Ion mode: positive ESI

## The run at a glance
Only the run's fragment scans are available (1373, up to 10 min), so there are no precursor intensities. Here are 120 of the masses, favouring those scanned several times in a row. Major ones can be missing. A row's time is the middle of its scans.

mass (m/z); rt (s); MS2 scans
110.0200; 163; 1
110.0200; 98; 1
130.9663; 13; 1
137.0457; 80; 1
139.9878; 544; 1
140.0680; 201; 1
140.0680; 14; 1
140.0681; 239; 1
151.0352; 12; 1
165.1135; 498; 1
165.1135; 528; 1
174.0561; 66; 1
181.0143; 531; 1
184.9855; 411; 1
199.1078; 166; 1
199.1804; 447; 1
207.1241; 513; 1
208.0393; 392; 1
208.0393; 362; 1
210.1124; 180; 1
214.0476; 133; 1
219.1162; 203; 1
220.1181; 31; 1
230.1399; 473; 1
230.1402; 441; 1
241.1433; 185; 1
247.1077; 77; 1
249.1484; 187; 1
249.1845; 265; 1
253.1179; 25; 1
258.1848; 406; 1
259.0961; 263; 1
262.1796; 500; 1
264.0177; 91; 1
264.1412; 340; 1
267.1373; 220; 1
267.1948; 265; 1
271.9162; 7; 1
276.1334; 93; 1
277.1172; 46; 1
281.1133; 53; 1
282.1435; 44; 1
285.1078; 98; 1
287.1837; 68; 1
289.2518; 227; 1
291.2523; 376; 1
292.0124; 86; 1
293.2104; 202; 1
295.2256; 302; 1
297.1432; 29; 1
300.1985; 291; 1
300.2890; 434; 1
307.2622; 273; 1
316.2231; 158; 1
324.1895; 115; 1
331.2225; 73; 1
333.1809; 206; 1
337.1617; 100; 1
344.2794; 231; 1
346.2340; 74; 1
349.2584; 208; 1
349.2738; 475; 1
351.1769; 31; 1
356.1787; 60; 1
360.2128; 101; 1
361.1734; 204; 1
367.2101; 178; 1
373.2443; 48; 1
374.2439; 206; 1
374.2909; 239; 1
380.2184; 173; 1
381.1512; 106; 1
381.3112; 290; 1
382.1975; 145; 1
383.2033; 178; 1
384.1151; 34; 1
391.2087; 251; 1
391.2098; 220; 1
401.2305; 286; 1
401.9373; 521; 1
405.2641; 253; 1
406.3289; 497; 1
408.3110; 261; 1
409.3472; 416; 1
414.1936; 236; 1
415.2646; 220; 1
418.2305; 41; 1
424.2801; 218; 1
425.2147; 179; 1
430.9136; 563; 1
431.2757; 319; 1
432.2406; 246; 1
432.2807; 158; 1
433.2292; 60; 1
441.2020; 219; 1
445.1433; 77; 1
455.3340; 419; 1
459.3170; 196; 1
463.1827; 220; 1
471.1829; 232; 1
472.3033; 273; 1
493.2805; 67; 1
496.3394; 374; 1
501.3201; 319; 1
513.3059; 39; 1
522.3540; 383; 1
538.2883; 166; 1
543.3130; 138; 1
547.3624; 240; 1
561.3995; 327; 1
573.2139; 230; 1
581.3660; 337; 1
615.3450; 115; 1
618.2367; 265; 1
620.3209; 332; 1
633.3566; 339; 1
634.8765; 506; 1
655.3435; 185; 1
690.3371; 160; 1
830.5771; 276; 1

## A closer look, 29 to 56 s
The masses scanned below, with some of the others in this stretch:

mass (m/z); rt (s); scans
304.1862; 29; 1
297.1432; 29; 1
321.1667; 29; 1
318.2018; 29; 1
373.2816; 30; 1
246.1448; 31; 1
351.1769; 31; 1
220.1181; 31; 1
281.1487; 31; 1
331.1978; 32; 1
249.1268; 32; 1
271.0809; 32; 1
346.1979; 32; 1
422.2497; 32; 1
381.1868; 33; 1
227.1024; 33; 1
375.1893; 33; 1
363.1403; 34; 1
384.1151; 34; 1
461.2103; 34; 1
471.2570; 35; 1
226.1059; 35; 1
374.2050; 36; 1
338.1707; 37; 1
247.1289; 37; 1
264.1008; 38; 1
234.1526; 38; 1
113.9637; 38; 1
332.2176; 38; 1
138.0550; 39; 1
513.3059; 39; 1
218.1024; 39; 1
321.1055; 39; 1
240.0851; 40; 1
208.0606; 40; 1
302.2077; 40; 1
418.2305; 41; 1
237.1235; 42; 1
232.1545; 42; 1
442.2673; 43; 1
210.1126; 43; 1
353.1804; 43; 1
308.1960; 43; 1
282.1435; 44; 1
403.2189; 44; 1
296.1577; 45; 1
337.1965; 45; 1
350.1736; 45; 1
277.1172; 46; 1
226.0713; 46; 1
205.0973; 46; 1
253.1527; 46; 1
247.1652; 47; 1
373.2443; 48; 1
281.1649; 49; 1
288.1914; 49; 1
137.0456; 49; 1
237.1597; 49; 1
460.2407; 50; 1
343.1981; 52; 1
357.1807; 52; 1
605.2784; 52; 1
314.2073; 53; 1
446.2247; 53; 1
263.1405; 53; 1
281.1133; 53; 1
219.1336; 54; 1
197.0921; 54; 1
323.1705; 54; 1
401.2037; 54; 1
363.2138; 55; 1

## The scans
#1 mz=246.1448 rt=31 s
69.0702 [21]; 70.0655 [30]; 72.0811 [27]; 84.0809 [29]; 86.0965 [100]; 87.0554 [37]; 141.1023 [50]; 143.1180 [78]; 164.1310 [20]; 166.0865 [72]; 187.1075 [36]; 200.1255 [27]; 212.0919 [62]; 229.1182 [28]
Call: Ion C10H20N3O4+, likely [M+H]+ of C10H19N3O4; structure open. (p = 0.95).
Assigned peaks:
69.0702: C5H9+
70.0655: C4H8N+
72.0811: C4H10N+
84.0809: C5H10N+
86.0965: C5H12N+
87.0554: C3H7N2O+
141.1023: C7H13N2O+
143.1180: C7H15N2O+
166.0865: C9H12NO2+
187.1075: C8H15N2O3+
229.1182: C10H17N2O4+

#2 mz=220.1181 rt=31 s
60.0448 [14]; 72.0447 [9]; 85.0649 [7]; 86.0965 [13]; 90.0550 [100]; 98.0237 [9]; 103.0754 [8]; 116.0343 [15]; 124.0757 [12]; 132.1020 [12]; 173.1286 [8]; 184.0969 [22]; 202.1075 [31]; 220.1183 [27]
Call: C9H17NO5, seen as [M+H]+. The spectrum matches pantothenic acid, CC(C)(CO)C(O)C(=O)NCCC(=O)O (MSI level 2).
Assigned peaks:
72.0447: C3H6NO+
85.0649: C5H9O+
86.0965: C5H12N+
90.0550: C3H8NO2+
98.0237: C4H4NO2+
103.0754: C5H11O2+ from *C(O)C(C)(C)CO
116.0343: C4H6NO3+ from *C(=O)NCCC(=O)O
124.0757: C7H10NO+
184.0969: C9H14NO3+
202.1075: C9H16NO4+
220.1183: precursor

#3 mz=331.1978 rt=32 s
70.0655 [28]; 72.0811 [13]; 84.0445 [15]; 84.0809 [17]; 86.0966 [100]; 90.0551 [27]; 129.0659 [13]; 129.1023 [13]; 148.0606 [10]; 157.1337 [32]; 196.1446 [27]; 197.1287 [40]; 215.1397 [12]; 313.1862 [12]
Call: Ion C14H27N4O5+, likely [M+H]+ of C14H26N4O5; structure open. (p = 0.98).
Structure candidates for C14H26N4O5 [M+H]+, most likely first:
Leu-Gln-Ala, CC(C)CC(N)C(=O)NC(CCC(N)=O)C(=O)NC(C)C(=O)O (16%)
Ile-Gln-Ala, CCC(C)C(N)C(=O)NC(CCC(N)=O)C(=O)NC(C)C(=O)O (6%)
not listed (78%)
Assigned peaks:
70.0655: C4H8N+
72.0811: C4H10N+
84.0445: C4H6NO+
84.0809: C5H10N+
86.0966: C5H12N+
90.0551: C3H8NO2+
129.0659: C5H9N2O2+
129.1023: C6H13N2O+
148.0606: C5H10NO4+
157.1337: C8H17N2O+
196.1446: C10H18N3O+
197.1287: C10H17N2O2+
215.1397: C10H19N2O3+
313.1862: C14H25N4O4+

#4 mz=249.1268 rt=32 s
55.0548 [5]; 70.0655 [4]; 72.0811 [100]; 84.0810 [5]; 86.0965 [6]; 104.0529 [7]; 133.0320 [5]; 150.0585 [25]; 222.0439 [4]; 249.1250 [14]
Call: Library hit: CSCCC(NC(=O)C(N)C(C)C)C(=O)O; C10H20N2O3S; [M+H]+.
Assigned peaks:
55.0548: C4H7+
70.0655: C4H8N+
72.0811: C4H10N+ valine immonium
84.0810: C5H10N+
86.0965: C5H12N+
104.0529: C4H10NS+
133.0320: C5H9O2S+ from *C(CCSC)C(=O)O
150.0585: C5H12NO2S+ from *NC(CCSC)C(=O)O
249.1250: precursor

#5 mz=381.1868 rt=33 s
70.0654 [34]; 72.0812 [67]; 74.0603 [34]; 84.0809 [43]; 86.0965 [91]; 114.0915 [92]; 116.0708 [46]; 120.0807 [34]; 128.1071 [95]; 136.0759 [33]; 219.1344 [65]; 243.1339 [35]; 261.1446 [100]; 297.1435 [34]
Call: Ion C15H29N2O9+, likely [M+H]+ of C15H28N2O9; structure open. (p = 0.93).
Assigned peaks:
70.0654: C4H8N+
72.0812: C4H10N+
74.0603: C3H8NO+
84.0809: C5H10N+
86.0965: C5H12N+
114.0915: C6H12NO+
116.0708: C5H10NO2+
120.0807: C8H10N+
128.1071: C7H14NO+
136.0759: C8H10NO+
219.1344: C9H19N2O4+
243.1339: C11H19N2O4+
261.1446: C11H21N2O5+
297.1435: C14H21N2O5+

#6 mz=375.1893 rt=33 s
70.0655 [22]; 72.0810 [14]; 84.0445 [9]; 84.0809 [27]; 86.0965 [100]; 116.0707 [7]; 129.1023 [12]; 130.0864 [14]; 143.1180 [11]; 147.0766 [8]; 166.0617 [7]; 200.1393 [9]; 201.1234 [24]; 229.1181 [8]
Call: Ion C15H27N4O7+, likely [M+H]+ of C15H26N4O7; structure open. (p = 0.94). Class: Polypeptides.
Assigned peaks:
70.0655: C4H8N+
72.0810: C4H10N+
84.0445: C4H6NO+
84.0809: C5H10N+
86.0965: C5H12N+
116.0707: C5H10NO2+
129.1023: C6H13N2O+
130.0864: C6H12NO2+
143.1180: C7H15N2O+
147.0766: C5H11N2O3+
166.0617: C7H8N3O2+
200.1393: C9H18N3O2+
201.1234: C9H17N2O3+
229.1181: C10H17N2O4+

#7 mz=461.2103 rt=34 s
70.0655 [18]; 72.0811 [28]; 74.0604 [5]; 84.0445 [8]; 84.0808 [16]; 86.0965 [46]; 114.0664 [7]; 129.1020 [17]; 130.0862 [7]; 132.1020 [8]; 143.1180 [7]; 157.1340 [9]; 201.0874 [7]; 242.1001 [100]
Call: Elutes with scan 2, and together they fit one molecule, C9H17NO5, as [M+H]+ there and [2M+Na]+ here. The ion is then C18H34N2NaO10+.
Assigned peaks:
70.0655: C4H8N+
72.0811: C4H10N+
74.0604: C3H8NO+
84.0445: C4H6NO+
84.0808: C5H10N+
86.0965: C5H12N+
129.1020: C6H13N2O+
130.0862: C6H12NO2+
132.1020: C6H14NO2+
143.1180: C7H15N2O+
157.1340: C8H17N2O+
201.0874: C8H13N2O4+
242.1001: C9H17NNaO5+

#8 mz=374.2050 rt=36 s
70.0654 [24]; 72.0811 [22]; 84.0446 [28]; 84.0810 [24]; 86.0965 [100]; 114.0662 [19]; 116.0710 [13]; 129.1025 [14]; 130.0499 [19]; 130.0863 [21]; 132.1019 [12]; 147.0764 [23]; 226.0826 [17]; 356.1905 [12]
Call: Ion C15H28N5O6+, likely [M+H]+ of C15H27N5O6; structure open. (p = 0.98).
Assigned peaks:
70.0654: C4H8N+
72.0811: C4H10N+
84.0446: C4H6NO+
84.0810: C5H10N+
86.0965: C5H12N+
114.0662: C4H8N3O+
116.0710: C5H10NO2+
129.1025: C6H13N2O+
130.0499: C5H8NO3+
130.0863: C6H12NO2+
132.1019: C6H14NO2+
147.0764: C5H11N2O3+
226.0826: C9H12N3O4+

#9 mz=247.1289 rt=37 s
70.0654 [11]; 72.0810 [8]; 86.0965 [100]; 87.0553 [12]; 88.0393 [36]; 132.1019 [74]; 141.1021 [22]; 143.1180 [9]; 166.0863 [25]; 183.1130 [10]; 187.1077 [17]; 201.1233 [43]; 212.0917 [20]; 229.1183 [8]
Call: aspartylleucine, C10H18N2O5, [M+H]+, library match (level 2). SMILES CC(C)CC(NC(=O)C(N)CC(=O)O)C(=O)O Regioisomers cannot be ruled out by MS2.
Assigned peaks:
70.0654: C4H8N+
72.0810: C4H10N+
86.0965: C5H12N+
87.0553: C3H7N2O+
88.0393: C3H6NO2+
132.1019: C6H14NO2+
141.1021: C7H13N2O+
143.1180: C7H15N2O+
166.0863: C9H12NO2+
183.1130: C9H15N2O2+
187.1077: C8H15N2O3+
201.1233: C9H17N2O3+
212.0917: C10H14NO4+
229.1183: C10H17N2O4+

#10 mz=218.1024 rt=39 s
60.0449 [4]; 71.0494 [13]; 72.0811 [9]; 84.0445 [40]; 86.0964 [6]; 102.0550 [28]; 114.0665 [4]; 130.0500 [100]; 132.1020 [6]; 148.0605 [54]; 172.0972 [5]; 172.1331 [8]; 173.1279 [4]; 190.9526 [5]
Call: Ion C9H16NO5+, likely [M+H]+ of C9H15NO5; structure open. (p = 0.97).
Structure candidates for C9H15NO5 [M+H]+, most likely first:
2-(butanoylamino)pentanedioic acid, CCCC(=O)NC(CCC(=O)O)C(=O)O (43%)
not listed (57%)
Assigned peaks:
60.0449: C2H6NO+
71.0494: C4H7O+
72.0811: C4H10N+
84.0445: C4H6NO+
86.0964: C5H12N+
102.0550: C4H8NO2+
130.0500: C5H8NO3+
132.1020: C6H14NO2+
148.0605: C5H10NO4+
172.0972: C8H14NO3+

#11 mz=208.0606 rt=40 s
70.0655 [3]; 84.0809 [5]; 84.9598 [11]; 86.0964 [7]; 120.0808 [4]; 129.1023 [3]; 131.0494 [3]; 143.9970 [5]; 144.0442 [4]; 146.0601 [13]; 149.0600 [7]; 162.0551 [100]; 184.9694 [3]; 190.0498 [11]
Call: Ion C10H10NO4+, likely [M+H]+ of C10H9NO4; structure open. (p = 0.87).
Assigned peaks:
120.0808: C8H10N+
146.0601: C9H8NO+
149.0600: C9H9O2+
162.0551: C9H8NO2+
190.0498: C10H8NO3+

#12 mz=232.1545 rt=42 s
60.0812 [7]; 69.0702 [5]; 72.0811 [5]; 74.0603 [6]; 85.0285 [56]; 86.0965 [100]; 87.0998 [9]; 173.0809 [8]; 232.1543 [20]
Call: Lipid: CAR 4:0 (C11H21NO4, [M+H]+). The spectrum gives chain length, not branching or attachment site.
Assigned peaks:
60.0812: C3H10N+
69.0702: C5H9+
72.0811: C4H10N+
74.0603: C3H8NO+
85.0285: C4H5O2+
86.0965: C5H12N+
173.0809: C8H13O4+
232.1543: precursor

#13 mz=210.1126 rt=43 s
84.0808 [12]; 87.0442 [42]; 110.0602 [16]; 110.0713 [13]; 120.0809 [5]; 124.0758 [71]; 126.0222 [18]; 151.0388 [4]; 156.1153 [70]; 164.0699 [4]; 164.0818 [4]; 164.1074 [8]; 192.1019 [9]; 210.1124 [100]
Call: Composition C11H16NO3+; not identified further. (p = 0.98).
Assigned peaks:
84.0808: C5H10N+
87.0442: C4H7O2+
110.0602: C6H8NO+
120.0809: C8H10N+
124.0758: C7H10NO+
151.0388: C8H7O3+
164.0699: C9H10NO2+
164.1074: C10H14NO+
192.1019: C11H14NO2+
210.1124: precursor

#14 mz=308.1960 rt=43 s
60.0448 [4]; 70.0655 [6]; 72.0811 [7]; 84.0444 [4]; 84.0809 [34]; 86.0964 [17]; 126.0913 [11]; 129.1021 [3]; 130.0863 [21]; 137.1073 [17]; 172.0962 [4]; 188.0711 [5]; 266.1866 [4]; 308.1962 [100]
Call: Composition C16H26N3O3+; not identified further. (p = 1.00).
Structure candidates for C16H25N3O3 [M+H]+, most likely first:
CC(=O)NC(CCCCn1c(C)nc2c1CCCC2)C(=O)O (in silico) (9%)
CC(=O)NC(CCCCn1ccnc1C1CCCC1)C(=O)O (in silico) (4%)
not listed (87%)
Assigned peaks:
60.0448: C2H6NO+
70.0655: C4H8N+
72.0811: C4H10N+
84.0444: C4H6NO+
84.0809: C5H10N+
86.0964: C5H12N+
126.0913: C7H12NO+
129.1021: C6H13N2O+
130.0863: C6H12NO2+
137.1073: C8H13N2+
172.0962: C8H14NO3+
266.1866: C14H24N3O2+
308.1962: precursor

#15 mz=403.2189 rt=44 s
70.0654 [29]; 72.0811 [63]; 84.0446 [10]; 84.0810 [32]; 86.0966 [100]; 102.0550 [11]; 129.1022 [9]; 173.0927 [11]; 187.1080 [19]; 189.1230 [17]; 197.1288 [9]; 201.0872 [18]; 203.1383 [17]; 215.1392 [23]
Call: Ion C17H31N4O7+, likely [M+H]+ of C17H30N4O7; structure open. (p = 0.95).
Assigned peaks:
70.0654: C4H8N+
72.0811: C4H10N+
84.0446: C4H6NO+
84.0810: C5H10N+
86.0966: C5H12N+
102.0550: C4H8NO2+
129.1022: C6H13N2O+
173.0927: C7H13N2O3+
187.1080: C8H15N2O3+
189.1230: C8H17N2O3+
197.1288: C10H17N2O2+
201.0872: C8H13N2O4+
203.1383: C9H19N2O3+
215.1392: C10H19N2O3+

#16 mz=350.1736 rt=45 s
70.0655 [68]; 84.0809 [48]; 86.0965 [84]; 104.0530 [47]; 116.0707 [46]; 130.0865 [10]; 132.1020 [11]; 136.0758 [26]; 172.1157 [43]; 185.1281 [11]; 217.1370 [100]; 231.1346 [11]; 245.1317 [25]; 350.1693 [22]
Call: Ion C14H28N3O5S+, likely [M+H]+ of C14H27N3O5S; structure open. (p = 0.90).
Assigned peaks:
70.0655: C4H8N+
84.0809: C5H10N+
86.0965: C5H12N+
104.0530: C4H10NS+
116.0707: C5H10NO2+
130.0865: C6H12NO2+
132.1020: C6H14NO2+
136.0758: C8H10NO+
172.1157: C9H18NS+
185.1281: C9H17N2O2+
217.1370: C10H21N2OS+
231.1346: C10H19N2O4+
245.1317: C11H21N2O2S+

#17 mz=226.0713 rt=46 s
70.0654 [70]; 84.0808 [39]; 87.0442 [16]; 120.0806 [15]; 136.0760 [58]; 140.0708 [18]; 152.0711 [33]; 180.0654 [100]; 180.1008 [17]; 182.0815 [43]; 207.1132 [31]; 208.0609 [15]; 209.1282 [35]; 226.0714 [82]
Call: Ion C10H12NO5+, likely [M+H]+ of C10H11NO5; structure open. (p = 0.89).
Assigned peaks:
70.0654: C4H8N+
87.0442: C4H7O2+
120.0806: C8H10N+
136.0760: C8H10NO+
140.0708: C7H10NO2+
152.0711: C8H10NO2+
180.0654: C9H10NO3+
182.0815: C9H12NO3+
208.0609: C10H10NO4+
226.0714: precursor

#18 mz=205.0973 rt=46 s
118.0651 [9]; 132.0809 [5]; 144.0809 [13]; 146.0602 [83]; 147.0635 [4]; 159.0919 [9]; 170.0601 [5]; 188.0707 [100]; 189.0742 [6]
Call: Neutral formula C11H12N2O2 ([M+H]+); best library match Tryptophan, SMILES NC(Cc1c[nH]c2ccccc12)C(=O)O. Ambiguous: O=C(O)CNCc1c[nH]c2ccccc12 fits too.
Assigned peaks:
118.0651: C8H8N+
132.0809: C9H10N+
144.0809: C10H10N+
146.0602: C9H8NO+
159.0919: C10H11N2+
170.0601: C11H8NO+
188.0707: C11H10NO2+

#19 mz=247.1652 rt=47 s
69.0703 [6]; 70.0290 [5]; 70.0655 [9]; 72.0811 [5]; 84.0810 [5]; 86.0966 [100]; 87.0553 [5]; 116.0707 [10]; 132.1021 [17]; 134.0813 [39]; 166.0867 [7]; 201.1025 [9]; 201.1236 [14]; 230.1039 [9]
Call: Ion C11H23N2O4+, likely [M+H]+ of C11H22N2O4; structure open. (p = 0.97).
Assigned peaks:
69.0703: C5H9+
70.0290: C3H4NO+
70.0655: C4H8N+
72.0811: C4H10N+
84.0810: C5H10N+
86.0966: C5H12N+
87.0553: C3H7N2O+
116.0707: C5H10NO2+
132.1021: C6H14NO2+
134.0813: C5H12NO3+
166.0867: C9H12NO2+
201.1236: C9H17N2O3+

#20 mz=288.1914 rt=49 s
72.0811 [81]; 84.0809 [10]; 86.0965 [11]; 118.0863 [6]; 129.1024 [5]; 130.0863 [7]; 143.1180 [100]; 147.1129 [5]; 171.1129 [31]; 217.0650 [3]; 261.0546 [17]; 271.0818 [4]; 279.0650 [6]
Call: Ion C13H26N3O4+, likely [M+H]+ of C13H25N3O4; structure open. (p = 0.95).
Structure candidates for C13H25N3O4 [M+H]+, most likely first:
Ala-Val-Val, CC(N)C(=O)NC(C(=O)NC(C(=O)O)C(C)C)C(C)C (35%)
Val-Ala-Val, CC(NC(=O)C(N)C(C)C)C(=O)NC(C(=O)O)C(C)C (4%)
not listed (61%)
Assigned peaks:
72.0811: C4H10N+
84.0809: C5H10N+
86.0965: C5H12N+
118.0863: C5H12NO2+
129.1024: C6H13N2O+
130.0863: C6H12NO2+
143.1180: C7H15N2O+
147.1129: C6H15N2O2+
171.1129: C8H15N2O2+

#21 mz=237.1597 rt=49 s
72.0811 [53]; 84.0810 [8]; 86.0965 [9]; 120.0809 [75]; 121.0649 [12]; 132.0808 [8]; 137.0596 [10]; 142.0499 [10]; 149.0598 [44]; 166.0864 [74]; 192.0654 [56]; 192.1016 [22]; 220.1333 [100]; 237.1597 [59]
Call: Ion C13H21N2O2+, likely [M+H]+ of C13H20N2O2; structure open. (p = 0.78).
Structure candidates for C13H20N2O2 [M+H]+, most likely first:
N-(4-aminobutyl)-3-(4-hydroxyphenyl)propanimidic acid, NCCCCNC(=O)CCc1ccc(O)cc1 (18%)
N-(4-aminobutyl)-3-(2-hydroxyphenyl)propanamide, NCCCCNC(=O)CCc1ccccc1O (7%)
not listed (75%)
Assigned peaks:
72.0811: C4H10N+
84.0810: C5H10N+
86.0965: C5H12N+
120.0809: C8H10N+
121.0649: C8H9O+
132.0808: C9H10N+
137.0596: C8H9O2+
149.0598: C9H9O2+
166.0864: C9H12NO2+
192.1016: C11H14NO2+
220.1333: C13H18NO2+
237.1597: precursor

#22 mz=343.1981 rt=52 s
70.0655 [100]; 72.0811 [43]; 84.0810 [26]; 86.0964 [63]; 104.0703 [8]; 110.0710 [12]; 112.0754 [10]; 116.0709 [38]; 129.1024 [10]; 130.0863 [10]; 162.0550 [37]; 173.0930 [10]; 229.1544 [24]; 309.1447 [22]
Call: Ion C15H27N4O5+, likely [M+H]+ of C15H26N4O5; structure open. (p = 0.92).
Assigned peaks:
70.0655: C4H8N+
72.0811: C4H10N+
84.0810: C5H10N+
86.0964: C5H12N+
104.0703: C4H10NO2+
110.0710: C5H8N3+
112.0754: C6H10NO+
116.0709: C5H10NO2+
129.1024: C6H13N2O+
130.0863: C6H12NO2+
162.0550: C9H8NO2+
173.0930: C7H13N2O3+
229.1544: C11H21N2O3+

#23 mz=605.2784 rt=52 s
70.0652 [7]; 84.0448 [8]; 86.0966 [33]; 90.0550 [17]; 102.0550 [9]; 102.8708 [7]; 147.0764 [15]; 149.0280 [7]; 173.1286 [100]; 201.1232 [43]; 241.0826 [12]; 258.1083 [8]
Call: Composition C24H41N6O12+; not identified further. (p = 0.97).
Assigned peaks:
70.0652: C4H8N+
84.0448: C4H6NO+
86.0966: C5H12N+
90.0550: C3H8NO2+
102.0550: C4H8NO2+
147.0764: C5H11N2O3+
173.1286: C8H17N2O2+
201.1232: C9H17N2O3+
258.1083: C10H16N3O5+

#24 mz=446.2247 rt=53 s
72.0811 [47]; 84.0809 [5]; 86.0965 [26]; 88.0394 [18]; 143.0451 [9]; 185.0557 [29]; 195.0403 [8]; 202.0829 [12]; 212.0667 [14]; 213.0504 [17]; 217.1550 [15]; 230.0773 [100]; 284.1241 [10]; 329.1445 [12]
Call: Ion C18H32N5O8+, likely [M+H]+ of C18H31N5O8; structure open. (p = 0.99).
Structure candidates for C18H31N5O8 [M+H]+, most likely first:
CC(C)C(NC(=O)C(NC(=O)C(CC(N)=O)NC(=O)C(N)CC(=O)O)C(C)C)C(=O)O (in silico) (18%)
not listed (82%)
Assigned peaks:
72.0811: C4H10N+
84.0809: C5H10N+
86.0965: C5H12N+
88.0394: C3H6NO2+
143.0451: C5H7N2O3+
185.0557: C7H9N2O4+
195.0403: C8H7N2O4+
202.0829: C7H12N3O4+
212.0667: C8H10N3O4+
213.0504: C8H9N2O5+
217.1550: C10H21N2O3+
230.0773: C8H12N3O5+
284.1241: C12H18N3O5+
329.1445: C13H21N4O6+

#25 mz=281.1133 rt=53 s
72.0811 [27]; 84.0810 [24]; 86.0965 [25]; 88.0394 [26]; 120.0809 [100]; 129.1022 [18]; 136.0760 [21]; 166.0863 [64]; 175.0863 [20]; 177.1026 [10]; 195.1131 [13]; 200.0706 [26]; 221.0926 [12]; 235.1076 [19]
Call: Formula C13H16N2O5, ion [M+H]+. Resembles Asp-Phe (NC(CC(=O)O)C(O)=NC(Cc1ccccc1)C(=O)O) but not peak for peak; possibly an isomer.
Assigned peaks:
88.0394: C3H6NO2+
120.0809: C8H10N+
166.0863: C9H12NO2+
175.0863: C10H11N2O+
200.0706: C12H10NO2+
221.0926: C11H13N2O3+
235.1076: C12H15N2O3+

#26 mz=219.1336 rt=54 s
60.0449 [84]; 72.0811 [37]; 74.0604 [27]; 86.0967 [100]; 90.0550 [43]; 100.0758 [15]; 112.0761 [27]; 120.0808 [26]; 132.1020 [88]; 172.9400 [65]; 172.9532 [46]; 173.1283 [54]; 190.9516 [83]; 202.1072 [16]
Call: Ion C9H19N2O4+, likely [M+H]+ of C9H18N2O4; structure open. (p = 1.00).
Structure candidates for C9H18N2O4 [M+H]+, most likely first:
Serylleucine, CC(C)CC(NC(=O)C(N)CO)C(=O)O (11%)
Ser-Ile, CCC(C)C(NC(=O)C(N)CO)C(=O)O (4%)
not listed (85%)
Assigned peaks:
60.0449: C2H6NO+
72.0811: C4H10N+
74.0604: C3H8NO+
86.0967: C5H12N+
90.0550: C3H8NO2+
100.0758: C5H10NO+
112.0761: C6H10NO+
120.0808: C8H10N+
132.1020: C6H14NO2+
173.1283: C8H17N2O2+
202.1072: C9H16NO4+

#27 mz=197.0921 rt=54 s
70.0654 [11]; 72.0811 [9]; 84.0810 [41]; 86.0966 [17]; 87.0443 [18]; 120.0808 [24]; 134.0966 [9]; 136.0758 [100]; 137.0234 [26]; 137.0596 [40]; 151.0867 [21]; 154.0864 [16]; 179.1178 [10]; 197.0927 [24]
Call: Composition C9H13N2O3+; not identified further. (p = 1.00).
Assigned peaks:
70.0654: C4H8N+
72.0811: C4H10N+
84.0810: C5H10N+
87.0443: C4H7O2+
120.0808: C8H10N+
136.0758: C8H10NO+
137.0234: C7H5O3+
137.0596: C8H9O2+
151.0867: C8H11N2O+
154.0864: C8H12NO2+
197.0927: precursor

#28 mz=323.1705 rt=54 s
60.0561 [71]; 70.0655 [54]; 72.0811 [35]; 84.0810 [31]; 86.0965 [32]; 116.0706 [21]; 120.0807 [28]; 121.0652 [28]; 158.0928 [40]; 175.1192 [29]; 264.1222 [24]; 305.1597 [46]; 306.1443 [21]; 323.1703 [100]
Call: Ion C15H23N4O4+, likely [M+H]+ of C15H22N4O4; structure open. (p = 0.87).
Assigned peaks:
70.0655: C4H8N+
72.0811: C4H10N+
84.0810: C5H10N+
86.0965: C5H12N+
116.0706: C5H10NO2+
120.0807: C8H10N+
121.0652: C8H9O+
158.0928: C6H12N3O2+
175.1192: C6H15N4O2+
264.1222: C14H18NO4+
305.1597: C15H21N4O3+
306.1443: C15H20N3O4+
323.1703: precursor

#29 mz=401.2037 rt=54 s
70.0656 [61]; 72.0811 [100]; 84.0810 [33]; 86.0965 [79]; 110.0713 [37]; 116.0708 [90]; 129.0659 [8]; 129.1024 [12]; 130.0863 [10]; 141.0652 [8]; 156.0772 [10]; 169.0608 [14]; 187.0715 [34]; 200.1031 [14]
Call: Ion C17H29N4O7+, likely [M+H]+ of C17H28N4O7; structure open. (p = 0.97). Class: Carboxylic acids and derivatives.
Assigned peaks:
70.0656: C4H8N+
72.0811: C4H10N+
84.0810: C5H10N+
86.0965: C5H12N+
110.0713: C5H8N3+
116.0708: C5H10NO2+
129.0659: C5H9N2O2+
129.1024: C6H13N2O+
130.0863: C6H12NO2+
141.0652: C6H9N2O2+
156.0772: C6H10N3O2+
169.0608: C7H9N2O3+
187.0715: C7H11N2O4+
200.1031: C8H14N3O3+

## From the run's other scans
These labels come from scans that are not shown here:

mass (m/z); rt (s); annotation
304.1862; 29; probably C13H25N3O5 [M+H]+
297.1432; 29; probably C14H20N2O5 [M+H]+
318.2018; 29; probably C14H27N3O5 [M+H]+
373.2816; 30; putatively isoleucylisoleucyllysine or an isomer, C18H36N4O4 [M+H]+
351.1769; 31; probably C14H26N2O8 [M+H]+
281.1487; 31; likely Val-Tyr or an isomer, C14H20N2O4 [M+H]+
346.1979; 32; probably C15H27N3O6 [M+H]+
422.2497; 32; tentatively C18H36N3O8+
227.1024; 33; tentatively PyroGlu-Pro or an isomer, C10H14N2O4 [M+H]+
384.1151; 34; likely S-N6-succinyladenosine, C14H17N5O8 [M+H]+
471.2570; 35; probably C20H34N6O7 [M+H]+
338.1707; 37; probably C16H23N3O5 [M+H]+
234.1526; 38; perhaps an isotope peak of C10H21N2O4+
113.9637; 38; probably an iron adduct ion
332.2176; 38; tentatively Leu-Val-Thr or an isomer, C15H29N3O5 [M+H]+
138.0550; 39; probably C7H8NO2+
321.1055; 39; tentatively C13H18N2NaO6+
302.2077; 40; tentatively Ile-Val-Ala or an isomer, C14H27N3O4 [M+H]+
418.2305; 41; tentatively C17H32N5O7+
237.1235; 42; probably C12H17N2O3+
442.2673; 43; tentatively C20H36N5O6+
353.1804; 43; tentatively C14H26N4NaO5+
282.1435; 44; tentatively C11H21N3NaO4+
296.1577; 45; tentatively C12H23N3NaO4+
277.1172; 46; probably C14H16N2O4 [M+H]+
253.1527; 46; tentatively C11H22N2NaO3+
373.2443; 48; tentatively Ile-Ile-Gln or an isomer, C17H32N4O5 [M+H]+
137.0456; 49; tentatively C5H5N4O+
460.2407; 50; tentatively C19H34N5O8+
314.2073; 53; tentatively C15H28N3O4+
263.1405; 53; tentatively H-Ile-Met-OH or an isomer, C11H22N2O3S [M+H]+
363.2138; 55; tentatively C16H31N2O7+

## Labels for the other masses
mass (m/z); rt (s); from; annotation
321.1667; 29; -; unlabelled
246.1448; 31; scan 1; probably C10H19N3O4 [M+H]+
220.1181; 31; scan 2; putatively pantothenic acid, C9H17NO5 [M+H]+
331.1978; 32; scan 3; probably C14H26N4O5 [M+H]+
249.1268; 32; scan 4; putatively CSCCC(NC(=O)C(N)C(C)C)C(=O)O, C10H20N2O3S [M+H]+
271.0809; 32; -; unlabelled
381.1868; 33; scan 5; probably C15H28N2O9 [M+H]+
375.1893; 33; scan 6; probably C15H26N4O7 [M+H]+
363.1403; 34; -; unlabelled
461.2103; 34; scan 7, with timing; probably [2M+Na]+ of the molecule that gives 220.1181 (putatively pantothenic acid)
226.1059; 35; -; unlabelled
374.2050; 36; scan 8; probably C15H27N5O6 [M+H]+
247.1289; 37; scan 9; putatively aspartylleucine or an isomer, C10H18N2O5 [M+H]+
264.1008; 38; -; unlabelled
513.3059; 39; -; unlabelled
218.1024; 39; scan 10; probably C9H15NO5 [M+H]+
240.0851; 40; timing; probably [M+Na]+ of the molecule that gives 218.1024 (C9H15NO5)
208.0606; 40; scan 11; probably C10H9NO4 [M+H]+
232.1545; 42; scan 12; CAR 4:0, C11H21NO4 [M+H]+
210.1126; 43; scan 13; C11H16NO3+
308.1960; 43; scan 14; C16H26N3O3+
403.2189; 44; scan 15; probably C17H30N4O7 [M+H]+
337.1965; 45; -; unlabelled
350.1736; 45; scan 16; probably C14H27N3O5S [M+H]+
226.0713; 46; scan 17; probably C10H11NO5 [M+H]+
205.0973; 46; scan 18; putatively Tryptophan or an isomer, C11H12N2O2 [M+H]+
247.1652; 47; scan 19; probably C11H22N2O4 [M+H]+
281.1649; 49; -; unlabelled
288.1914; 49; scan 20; probably C13H25N3O4 [M+H]+
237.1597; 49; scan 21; probably C13H20N2O2 [M+H]+
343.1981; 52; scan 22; probably C15H26N4O5 [M+H]+
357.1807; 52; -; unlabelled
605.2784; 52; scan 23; C24H41N6O12+
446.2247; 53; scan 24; probably C18H31N5O8 [M+H]+
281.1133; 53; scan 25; tentatively Asp-Phe or an isomer, C13H16N2O5 [M+H]+
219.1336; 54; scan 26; probably C9H18N2O4 [M+H]+
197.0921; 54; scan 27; C9H13N2O3+
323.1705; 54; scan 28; probably C15H22N4O4 [M+H]+
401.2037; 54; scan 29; probably C17H28N4O7 [M+H]+

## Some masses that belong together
- At 31 s, 2 masses probably come from one molecule, putatively pantothenic acid (C9H17NO5): 220.1181 [M+H]+ and 461.2103 [2M+Na]+.
- At 39 s, 2 masses probably come from one molecule, C9H15NO5: 218.1024 [M+H]+ and 240.0851 [M+Na]+.